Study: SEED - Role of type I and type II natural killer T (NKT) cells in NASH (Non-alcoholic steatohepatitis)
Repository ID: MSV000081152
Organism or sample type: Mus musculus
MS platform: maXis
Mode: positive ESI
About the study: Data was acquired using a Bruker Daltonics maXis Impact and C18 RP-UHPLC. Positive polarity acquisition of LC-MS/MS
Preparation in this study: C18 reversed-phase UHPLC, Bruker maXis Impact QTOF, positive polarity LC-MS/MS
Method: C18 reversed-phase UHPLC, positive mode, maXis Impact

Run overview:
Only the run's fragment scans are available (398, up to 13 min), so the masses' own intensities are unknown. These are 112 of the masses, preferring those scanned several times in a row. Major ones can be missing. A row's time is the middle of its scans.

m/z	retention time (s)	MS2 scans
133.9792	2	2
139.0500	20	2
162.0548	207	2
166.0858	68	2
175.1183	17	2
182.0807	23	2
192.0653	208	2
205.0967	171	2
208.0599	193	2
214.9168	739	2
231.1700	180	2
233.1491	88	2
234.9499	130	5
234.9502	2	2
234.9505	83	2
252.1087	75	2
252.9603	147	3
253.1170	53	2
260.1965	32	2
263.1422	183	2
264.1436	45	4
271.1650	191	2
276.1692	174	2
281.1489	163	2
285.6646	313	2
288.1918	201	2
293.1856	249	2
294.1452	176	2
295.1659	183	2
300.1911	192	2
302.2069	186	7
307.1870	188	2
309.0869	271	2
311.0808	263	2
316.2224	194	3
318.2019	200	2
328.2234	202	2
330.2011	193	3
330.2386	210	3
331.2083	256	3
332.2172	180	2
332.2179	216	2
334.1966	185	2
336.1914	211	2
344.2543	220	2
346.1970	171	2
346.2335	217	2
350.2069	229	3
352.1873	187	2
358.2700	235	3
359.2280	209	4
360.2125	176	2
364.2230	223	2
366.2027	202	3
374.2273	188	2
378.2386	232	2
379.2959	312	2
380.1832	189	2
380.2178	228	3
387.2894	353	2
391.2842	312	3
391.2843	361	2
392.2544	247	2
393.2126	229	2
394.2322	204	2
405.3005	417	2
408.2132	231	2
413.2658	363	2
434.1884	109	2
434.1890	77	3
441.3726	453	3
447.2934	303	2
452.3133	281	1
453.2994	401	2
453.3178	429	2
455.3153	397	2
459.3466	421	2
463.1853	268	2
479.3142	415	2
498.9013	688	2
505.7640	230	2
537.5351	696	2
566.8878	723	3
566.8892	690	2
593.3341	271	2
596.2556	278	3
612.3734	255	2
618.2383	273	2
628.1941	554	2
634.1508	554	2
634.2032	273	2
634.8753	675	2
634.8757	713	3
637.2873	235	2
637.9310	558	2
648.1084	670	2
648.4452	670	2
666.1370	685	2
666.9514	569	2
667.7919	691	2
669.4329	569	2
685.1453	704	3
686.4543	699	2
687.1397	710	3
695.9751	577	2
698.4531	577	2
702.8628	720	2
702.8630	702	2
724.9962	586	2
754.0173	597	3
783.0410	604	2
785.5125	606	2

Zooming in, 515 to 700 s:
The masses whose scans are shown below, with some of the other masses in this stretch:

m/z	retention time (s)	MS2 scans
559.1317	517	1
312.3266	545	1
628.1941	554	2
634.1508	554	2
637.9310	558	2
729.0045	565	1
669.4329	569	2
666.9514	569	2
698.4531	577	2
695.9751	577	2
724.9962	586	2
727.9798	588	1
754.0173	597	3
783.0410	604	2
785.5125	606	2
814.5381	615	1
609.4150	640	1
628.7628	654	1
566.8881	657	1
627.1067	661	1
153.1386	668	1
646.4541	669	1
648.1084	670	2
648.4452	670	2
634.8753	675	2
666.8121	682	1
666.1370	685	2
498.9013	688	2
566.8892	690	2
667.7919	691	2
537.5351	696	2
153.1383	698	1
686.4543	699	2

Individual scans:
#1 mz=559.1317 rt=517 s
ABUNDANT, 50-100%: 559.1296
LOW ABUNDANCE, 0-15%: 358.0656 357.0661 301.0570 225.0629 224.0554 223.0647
Reads as siloxane background ion. A better scan would help confirm this.

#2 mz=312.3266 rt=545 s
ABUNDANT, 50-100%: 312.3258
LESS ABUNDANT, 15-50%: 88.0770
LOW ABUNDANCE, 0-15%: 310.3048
Ion formula C20H42NO+; adduct and structure open. A better scan would help confirm this.

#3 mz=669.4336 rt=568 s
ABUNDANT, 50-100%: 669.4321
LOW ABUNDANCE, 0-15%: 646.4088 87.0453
Tentative composition C40H61O8+. A better scan would help confirm this.

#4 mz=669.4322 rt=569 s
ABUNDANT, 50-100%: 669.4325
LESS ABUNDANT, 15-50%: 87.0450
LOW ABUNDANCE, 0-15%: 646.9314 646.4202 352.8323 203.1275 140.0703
Tentative composition C40H61O8+. A better scan would help confirm this.
Fragment ions: 87.0450 C4H7O2+; 203.1275 C10H19O4+; 669.4325 C40H61O8+ precursor
Structure candidates for C40H60O8 [M+H]+, most likely first: C=C(C)C(=O)OC(COCC(CC)CCCC)COc1ccc2c(OCC(COCC(CC)CCCC)OC(=O)C(=C)C)cccc2c1, p=0.05; C=C(C)C(=O)OC(COCC(CC)CCCC)COc1ccc2cc(OCC(COCC(CC)CCCC)OC(=O)C(=C)C)ccc2c1, p=0.03; C=C(C)C(=O)OC(COCC(CC)CCCC)COc1ccc2ccc(OCC(COCC(CC)CCCC)OC(=O)C(=C)C)cc2c1, p=0.03; none of these, p=0.89

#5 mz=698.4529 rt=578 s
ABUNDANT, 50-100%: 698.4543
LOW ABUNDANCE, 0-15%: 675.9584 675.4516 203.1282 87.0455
Reads as siloxane background ion. A better scan would help confirm this.

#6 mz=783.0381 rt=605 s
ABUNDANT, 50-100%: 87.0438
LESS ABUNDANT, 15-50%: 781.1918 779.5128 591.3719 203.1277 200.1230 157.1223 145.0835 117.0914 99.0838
Low-mass fragments fit 157.1223 C9H17O2+, 117.0914 C6H13O2+, 87.0438 C4H7O2+. No formula scored well. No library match.

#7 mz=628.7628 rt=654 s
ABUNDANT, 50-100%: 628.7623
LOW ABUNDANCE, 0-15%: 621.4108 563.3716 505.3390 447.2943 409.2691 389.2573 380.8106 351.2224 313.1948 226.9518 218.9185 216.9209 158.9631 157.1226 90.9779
Reads as inorganic or metal-containing ion. A better scan would help confirm this.

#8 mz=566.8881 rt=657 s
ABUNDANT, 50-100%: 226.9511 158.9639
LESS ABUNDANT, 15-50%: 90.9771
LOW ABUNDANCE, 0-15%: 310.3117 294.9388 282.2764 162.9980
Reads as salt cluster ion.

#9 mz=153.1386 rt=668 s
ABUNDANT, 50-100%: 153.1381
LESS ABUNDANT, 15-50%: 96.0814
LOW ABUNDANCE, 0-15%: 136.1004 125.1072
Ion formula C9H17N2+; adduct and structure open. Likely class: Azepanes.
Fragment ions: 96.0814 C6H10N+ (loss of C3H7N); 125.1072 C7H13N2+ (loss of C2H4); 153.1381 C9H17N2+ precursor

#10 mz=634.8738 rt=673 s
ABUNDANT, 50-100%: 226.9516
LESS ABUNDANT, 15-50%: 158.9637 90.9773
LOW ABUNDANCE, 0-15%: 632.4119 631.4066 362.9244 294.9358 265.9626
Reads as salt cluster ion.

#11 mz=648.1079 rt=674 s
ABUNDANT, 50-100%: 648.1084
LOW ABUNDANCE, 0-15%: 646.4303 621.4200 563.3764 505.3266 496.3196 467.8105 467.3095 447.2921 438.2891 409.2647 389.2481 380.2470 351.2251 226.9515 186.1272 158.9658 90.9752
Reads as inorganic or metal-containing ion. A better scan would help confirm this.

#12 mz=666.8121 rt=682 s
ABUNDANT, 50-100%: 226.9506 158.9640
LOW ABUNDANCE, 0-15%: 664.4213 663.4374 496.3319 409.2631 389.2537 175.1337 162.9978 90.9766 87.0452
Reads as inorganic or metal-containing ion.

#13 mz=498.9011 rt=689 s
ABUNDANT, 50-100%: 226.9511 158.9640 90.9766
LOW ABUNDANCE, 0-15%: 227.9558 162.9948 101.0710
Reads as salt cluster ion.

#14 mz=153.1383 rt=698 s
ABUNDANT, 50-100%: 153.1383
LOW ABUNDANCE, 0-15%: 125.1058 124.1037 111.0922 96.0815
Ion formula C9H17N2+; adduct and structure open. Likely class: Azepanes.
Fragment ions: 96.0815 C6H10N+ (loss of C3H7N); 111.0922 C6H11N2+ (loss of C3H6); 153.1383 C9H17N2+ precursor

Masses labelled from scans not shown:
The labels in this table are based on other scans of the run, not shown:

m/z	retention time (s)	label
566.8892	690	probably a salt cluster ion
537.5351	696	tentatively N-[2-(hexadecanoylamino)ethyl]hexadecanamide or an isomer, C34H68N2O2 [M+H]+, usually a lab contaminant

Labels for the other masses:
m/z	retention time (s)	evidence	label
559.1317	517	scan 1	probably a siloxane background ion
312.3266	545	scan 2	probably C20H42NO+
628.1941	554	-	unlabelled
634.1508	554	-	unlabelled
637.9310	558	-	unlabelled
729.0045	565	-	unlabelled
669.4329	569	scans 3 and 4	tentatively C40H61O8+
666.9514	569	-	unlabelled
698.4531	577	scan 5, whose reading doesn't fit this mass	unlabelled
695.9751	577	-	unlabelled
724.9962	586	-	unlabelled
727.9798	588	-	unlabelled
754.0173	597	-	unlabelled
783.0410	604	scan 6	unlabelled
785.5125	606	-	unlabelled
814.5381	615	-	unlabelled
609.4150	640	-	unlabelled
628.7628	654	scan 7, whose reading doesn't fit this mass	unlabelled
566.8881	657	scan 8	probably a salt cluster ion
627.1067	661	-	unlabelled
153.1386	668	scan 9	C9H17N2+
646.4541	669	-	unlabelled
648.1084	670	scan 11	probably an inorganic or metal-containing ion
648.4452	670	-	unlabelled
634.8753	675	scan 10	probably a salt cluster ion
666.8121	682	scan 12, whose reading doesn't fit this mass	unlabelled
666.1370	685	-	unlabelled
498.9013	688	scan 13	probably a salt cluster ion
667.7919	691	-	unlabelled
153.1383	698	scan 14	C9H17N2+
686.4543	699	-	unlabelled